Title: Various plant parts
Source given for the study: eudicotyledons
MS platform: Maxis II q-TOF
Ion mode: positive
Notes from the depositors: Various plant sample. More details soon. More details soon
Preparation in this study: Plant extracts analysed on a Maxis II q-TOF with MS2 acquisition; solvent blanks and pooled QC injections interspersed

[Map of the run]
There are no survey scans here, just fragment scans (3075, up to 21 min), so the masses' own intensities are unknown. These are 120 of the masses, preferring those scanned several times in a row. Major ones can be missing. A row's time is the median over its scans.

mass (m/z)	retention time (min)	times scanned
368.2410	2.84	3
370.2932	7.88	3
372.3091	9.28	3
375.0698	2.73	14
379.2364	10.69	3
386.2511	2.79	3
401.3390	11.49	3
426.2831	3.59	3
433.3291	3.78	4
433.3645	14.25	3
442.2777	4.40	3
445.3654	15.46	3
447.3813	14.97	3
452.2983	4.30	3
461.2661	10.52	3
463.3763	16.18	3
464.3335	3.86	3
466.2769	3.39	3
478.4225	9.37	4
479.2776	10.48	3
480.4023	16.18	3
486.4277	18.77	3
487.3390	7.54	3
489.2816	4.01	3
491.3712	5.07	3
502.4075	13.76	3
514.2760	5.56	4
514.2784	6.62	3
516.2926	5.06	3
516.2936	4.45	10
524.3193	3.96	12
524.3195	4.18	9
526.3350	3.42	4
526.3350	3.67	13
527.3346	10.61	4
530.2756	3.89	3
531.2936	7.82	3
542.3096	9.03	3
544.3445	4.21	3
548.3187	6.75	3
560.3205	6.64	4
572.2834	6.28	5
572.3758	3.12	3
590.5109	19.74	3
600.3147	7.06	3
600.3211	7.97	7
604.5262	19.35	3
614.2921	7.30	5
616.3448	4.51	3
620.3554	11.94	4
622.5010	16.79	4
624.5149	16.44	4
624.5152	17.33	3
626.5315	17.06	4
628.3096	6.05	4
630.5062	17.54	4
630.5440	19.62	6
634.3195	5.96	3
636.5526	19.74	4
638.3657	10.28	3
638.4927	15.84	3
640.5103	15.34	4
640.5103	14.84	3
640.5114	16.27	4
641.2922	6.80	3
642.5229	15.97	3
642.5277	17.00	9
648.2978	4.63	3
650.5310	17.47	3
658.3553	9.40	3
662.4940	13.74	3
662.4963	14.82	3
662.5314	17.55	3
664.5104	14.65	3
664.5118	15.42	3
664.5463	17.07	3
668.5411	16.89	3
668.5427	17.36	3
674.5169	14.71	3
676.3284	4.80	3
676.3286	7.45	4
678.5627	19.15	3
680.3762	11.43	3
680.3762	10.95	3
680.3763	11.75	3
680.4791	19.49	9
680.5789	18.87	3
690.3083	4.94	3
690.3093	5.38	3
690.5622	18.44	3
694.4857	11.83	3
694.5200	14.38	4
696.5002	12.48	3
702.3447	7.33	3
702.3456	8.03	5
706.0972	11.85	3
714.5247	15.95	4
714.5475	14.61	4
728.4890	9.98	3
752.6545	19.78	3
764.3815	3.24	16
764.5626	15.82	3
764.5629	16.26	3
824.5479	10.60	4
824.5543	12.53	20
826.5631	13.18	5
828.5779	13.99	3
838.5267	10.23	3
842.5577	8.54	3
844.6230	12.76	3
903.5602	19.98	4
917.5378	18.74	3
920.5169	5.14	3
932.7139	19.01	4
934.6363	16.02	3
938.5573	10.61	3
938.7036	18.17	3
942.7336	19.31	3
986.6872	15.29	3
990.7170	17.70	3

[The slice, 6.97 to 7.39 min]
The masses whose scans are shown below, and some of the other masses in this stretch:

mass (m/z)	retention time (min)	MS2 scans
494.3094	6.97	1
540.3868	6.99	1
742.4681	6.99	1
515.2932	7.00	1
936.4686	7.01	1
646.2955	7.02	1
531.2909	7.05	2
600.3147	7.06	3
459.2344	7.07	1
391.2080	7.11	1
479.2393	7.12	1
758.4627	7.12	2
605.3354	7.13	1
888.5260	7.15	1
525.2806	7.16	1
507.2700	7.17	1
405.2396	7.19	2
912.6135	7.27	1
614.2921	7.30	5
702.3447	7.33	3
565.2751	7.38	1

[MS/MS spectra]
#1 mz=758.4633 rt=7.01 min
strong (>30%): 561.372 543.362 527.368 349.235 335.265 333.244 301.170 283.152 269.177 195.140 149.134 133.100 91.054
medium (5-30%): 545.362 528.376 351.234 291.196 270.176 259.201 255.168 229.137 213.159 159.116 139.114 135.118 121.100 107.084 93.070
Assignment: Low-mass fragments fit 93.070 C7H9+, 91.054 C7H7+. Formula: undetermined. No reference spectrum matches.

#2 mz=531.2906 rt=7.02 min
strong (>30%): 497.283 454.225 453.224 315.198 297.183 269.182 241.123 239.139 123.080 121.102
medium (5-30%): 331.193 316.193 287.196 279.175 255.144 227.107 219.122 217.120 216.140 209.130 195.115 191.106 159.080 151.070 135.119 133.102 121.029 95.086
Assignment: Low-mass fragments fit 95.086 C7H11+. Formula: undetermined. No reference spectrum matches.

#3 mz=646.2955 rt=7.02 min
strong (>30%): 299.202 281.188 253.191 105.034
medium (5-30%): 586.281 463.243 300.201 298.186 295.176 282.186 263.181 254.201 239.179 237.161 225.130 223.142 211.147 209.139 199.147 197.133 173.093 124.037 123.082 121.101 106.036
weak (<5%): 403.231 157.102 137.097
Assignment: Tentative composition C37H44NO9+.
Annotated peaks:
  197.133 = C15H17+
  199.147 = C15H19+
  211.147 = C16H19+
  239.179 = C18H23+
  281.188 = C20H25O+
  295.176 = C13H27O7+
  298.186 = C12H28NO7+
  403.231 = C20H35O8+
  463.243 = C36H31+
  586.281 = C35H40NO7+

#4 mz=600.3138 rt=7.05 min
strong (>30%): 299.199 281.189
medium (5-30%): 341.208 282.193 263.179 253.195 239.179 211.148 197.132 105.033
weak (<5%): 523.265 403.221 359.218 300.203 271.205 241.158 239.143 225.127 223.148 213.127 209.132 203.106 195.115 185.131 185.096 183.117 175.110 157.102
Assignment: Likely formula C33H42O9 ([M+NH4]+, ion C33H46NO9+). Likely class: Prenol lipids.
Annotated peaks:
  105.033 = C7H5O+
  197.132 = C15H17+
  211.148 = C16H19+
  223.148 = C17H19+
  225.127 = C16H17O+
  239.179 = C18H23+
  253.195 = C19H25+
  263.179 = C20H23+
  281.189 = C20H25O+
  299.199 = C20H27O2+

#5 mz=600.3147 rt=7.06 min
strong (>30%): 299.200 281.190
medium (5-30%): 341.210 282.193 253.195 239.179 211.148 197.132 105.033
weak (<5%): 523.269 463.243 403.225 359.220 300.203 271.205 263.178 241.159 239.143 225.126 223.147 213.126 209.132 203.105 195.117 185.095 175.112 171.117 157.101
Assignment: Likely formula C33H42O9 ([M+NH4]+, ion C33H46NO9+).
Annotated peaks:
  105.033 = C7H5O+
  197.132 = C15H17+
  211.148 = C16H19+
  225.126 = C16H17O+
  239.179 = C18H23+
  253.195 = C19H25+
  263.178 = C20H23+
  281.190 = C20H25O+
  299.200 = C20H27O2+
  341.210 = C22H29O3+
  359.220 = C22H31O4+

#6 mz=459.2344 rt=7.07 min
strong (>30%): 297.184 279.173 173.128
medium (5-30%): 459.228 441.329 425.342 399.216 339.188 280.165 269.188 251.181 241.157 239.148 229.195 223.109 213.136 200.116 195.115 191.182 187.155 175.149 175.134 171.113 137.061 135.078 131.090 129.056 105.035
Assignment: Composition C26H35O7+; not identified further.
Annotated peaks:
  229.195 = C17H25+
  239.148 = C10H23O6+
  241.157 = C17H21O+
  269.188 = C19H25O+
  279.173 = C20H23O+
  297.184 = C20H25O2+
  399.216 = C24H31O5+

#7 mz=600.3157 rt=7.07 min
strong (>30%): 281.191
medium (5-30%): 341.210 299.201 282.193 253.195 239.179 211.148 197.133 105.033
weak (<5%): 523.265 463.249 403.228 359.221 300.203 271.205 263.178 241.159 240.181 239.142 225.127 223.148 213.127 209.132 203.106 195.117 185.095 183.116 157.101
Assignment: Likely formula C33H42O9 ([M+NH4]+, ion C33H46NO9+). A better scan would help confirm this.
Annotated peaks:
  105.033 = C7H5O+
  197.133 = C15H17+
  211.148 = C16H19+
  239.179 = C18H23+
  253.195 = C19H25+
  263.178 = C20H23+
  281.191 = C20H25O+
  299.201 = C20H27O2+
  341.210 = C22H29O3+
  359.221 = C22H31O4+

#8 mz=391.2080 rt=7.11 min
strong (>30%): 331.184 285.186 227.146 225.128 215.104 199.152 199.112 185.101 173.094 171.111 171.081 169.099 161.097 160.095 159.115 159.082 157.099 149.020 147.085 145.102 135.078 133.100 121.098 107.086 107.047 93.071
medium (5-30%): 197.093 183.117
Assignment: Tentative composition C22H31O6+. Another ion of the same compound would help confirm this. Some main peaks are unassigned, so the spectrum may be mixed.

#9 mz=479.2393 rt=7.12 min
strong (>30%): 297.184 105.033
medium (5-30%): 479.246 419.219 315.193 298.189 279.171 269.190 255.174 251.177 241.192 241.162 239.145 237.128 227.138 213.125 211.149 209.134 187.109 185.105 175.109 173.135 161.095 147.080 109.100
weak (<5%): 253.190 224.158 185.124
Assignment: Composition C29H35O6+; not identified further. Likely class: Prenol lipids.
Structure candidates for C29H34O6 [M+H]+, most likely first:
  CC(=O)OC1C(C)=CC23C(=O)C(C=C(C)C(OC(=O)c4ccccc4)C12O)C1C(CC3C)C1(C)C 0.12
  CC(=O)OC1C(C)=CC2(OC(=O)c3ccccc3)C(=O)C(C)=CC3C(CCC4(C)OC4C12)C3(C)C 0.09
  other 0.79
Annotated peaks:
  105.033 = C7H5O+
  109.100 = C8H13+
  147.080 = C10H11O+
  161.095 = C11H13O+
  211.149 = C16H19+
  251.177 = C19H23+
  255.174 = C18H23O+
  269.190 = C19H25O+
  297.184 = C20H25O2+
  315.193 = C20H27O3+
  419.219 = C27H31O4+
  479.246 = C29H35O6+ (precursor)

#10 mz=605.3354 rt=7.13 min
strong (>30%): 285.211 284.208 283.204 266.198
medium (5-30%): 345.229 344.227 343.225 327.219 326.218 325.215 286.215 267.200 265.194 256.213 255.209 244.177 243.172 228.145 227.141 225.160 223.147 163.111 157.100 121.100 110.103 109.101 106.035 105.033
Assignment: Low-mass fragments fit 109.101 C8H13+. Formula: undetermined. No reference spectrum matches.

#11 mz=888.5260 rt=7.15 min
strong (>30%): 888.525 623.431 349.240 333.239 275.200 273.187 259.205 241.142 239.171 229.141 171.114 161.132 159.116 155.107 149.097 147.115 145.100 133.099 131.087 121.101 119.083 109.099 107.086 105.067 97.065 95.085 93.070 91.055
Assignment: Low-mass fragments fit 155.107 C9H15O2+, 107.086 C8H11+, 97.065 C6H9O+, 95.085 C7H11+, 93.070 C7H9+, 91.055 C7H7+. Formula: undetermined. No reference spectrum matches.

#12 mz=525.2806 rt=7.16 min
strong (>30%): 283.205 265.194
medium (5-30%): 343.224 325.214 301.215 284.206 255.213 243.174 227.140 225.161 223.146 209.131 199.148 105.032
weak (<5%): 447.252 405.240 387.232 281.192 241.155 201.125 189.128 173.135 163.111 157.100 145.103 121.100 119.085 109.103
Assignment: Composition C31H41O7+; not identified further.
Annotated peaks:
  105.032 = C7H5O+
  199.148 = C15H19+
  209.131 = C16H17+
  243.174 = C17H23O+
  265.194 = C20H25+
  283.205 = C20H27O+
  301.215 = C20H29O2+
  325.214 = C22H29O2+
  343.224 = C22H31O3+
  405.240 = C27H33O3+

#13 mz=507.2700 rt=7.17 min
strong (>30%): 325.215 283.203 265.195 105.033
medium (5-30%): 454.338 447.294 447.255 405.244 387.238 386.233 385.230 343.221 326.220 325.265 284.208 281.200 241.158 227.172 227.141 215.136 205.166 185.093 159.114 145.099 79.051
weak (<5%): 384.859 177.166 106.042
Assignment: Composition C31H39O6+; not identified further. Another ion of the same compound would help confirm this.
Annotated peaks:
  105.033 = C7H5O+
  227.141 = C16H19O+
  241.158 = C17H21O+
  265.195 = C20H25+
  325.215 = C22H29O2+
  405.244 = C27H33O3+

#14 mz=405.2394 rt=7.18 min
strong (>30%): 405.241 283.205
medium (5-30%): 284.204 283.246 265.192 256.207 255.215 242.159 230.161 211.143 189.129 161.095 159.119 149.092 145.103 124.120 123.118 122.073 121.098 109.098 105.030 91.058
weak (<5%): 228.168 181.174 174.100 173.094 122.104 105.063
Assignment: Tentative composition C27H33O3+.

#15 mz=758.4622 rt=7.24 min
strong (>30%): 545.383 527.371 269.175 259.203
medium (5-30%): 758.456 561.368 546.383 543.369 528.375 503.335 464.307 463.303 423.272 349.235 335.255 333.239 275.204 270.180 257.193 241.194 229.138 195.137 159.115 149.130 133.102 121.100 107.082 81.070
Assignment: Tentative composition C39H68NO13+. A better scan would help confirm this.
Annotated peaks:
  81.070 = C6H9+
  195.137 = C12H19O2+
  241.194 = C18H25+
  269.175 = C15H25O4+
  335.255 = C21H35O3+
  349.235 = C21H33O4+
  423.272 = C24H39O6+
  463.303 = C27H43O6+
  503.335 = C30H47O6+
  545.383 = C33H53O6+

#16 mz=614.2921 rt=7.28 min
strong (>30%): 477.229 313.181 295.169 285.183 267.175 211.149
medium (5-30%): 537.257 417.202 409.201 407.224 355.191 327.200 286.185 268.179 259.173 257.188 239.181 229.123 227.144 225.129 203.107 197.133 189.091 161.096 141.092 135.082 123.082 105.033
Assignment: Composition C33H44NO10+; not identified further. Likely class: Prenol lipids.
Annotated peaks:
  105.033 = C7H5O+
  161.096 = C11H13O+
  189.091 = C12H13O2+
  203.107 = C13H15O2+
  227.144 = C16H19O+
  257.188 = C18H25O+
  267.175 = C19H23O+
  285.183 = C19H25O2+
  295.169 = C20H23O2+
  327.200 = C14H31O8+
  355.191 = C22H27O4+
  409.201 = C25H29O5+
  477.229 = C32H31NO3+•

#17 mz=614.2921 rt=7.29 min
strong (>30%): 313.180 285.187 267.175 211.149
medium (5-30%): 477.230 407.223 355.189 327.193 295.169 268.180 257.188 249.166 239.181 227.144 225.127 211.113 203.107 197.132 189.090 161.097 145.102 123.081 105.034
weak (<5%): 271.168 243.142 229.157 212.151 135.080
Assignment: Composition C33H44NO10+; not identified further.

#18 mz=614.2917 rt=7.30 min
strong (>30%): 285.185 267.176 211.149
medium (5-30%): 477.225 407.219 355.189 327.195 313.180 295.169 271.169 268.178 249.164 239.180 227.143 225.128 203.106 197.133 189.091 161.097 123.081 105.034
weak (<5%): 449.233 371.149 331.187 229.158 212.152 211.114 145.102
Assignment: Composition C33H44NO10+; not identified further.

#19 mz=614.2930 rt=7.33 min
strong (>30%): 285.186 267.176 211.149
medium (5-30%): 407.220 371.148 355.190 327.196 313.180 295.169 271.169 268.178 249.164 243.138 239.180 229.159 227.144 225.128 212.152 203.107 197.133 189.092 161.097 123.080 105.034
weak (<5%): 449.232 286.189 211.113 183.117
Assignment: Composition C33H44NO10+; not identified further. Likely class: Prenol lipids.
Annotated peaks:
  105.034 = C7H5O+
  123.080 = C8H11O+
  183.117 = C14H15+
  203.107 = C13H15O2+
  211.149 = C16H19+
  229.159 = C16H21O+
  239.180 = C18H23+
  243.138 = C16H19O2+
  249.164 = C19H21+
  271.169 = C18H23O2+
  285.186 = C19H25O2+
  295.169 = C20H23O2+
  313.180 = C20H25O3+
  327.196 = C21H27O3+
  355.190 = C22H27O4+
  371.148 = C21H23O6+
  407.220 = C26H31O4+
  449.232 = C28H33O5+

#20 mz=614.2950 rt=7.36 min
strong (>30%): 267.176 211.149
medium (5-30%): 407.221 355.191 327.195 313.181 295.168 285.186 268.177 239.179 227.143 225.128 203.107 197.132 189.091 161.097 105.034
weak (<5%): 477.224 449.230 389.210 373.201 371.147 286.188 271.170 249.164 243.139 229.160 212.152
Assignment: Composition C33H44NO10+; not identified further.

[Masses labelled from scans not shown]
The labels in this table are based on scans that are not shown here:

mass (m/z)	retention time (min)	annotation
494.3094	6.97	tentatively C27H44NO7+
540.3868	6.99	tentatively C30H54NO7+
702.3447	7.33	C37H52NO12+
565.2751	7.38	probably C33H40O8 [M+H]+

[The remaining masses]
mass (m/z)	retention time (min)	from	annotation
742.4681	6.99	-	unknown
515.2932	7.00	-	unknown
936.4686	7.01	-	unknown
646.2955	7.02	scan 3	tentatively C37H44NO9+
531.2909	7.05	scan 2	unknown
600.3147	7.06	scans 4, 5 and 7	probably C33H42O9 [M+NH4]+
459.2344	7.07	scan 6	C26H35O7+
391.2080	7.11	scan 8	tentatively C22H31O6+ (the spectrum may be mixed)
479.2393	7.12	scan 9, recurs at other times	C29H35O6+ (perhaps background, or a peak's tail)
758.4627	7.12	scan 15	tentatively C39H68NO13+
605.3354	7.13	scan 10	unknown
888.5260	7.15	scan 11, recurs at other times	unknown (perhaps background, or a peak's tail)
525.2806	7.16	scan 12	C31H41O7+
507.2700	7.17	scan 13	probably C31H39O6+
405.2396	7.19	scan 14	tentatively C27H33O3+
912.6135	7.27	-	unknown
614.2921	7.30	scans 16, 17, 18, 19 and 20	C33H44NO10+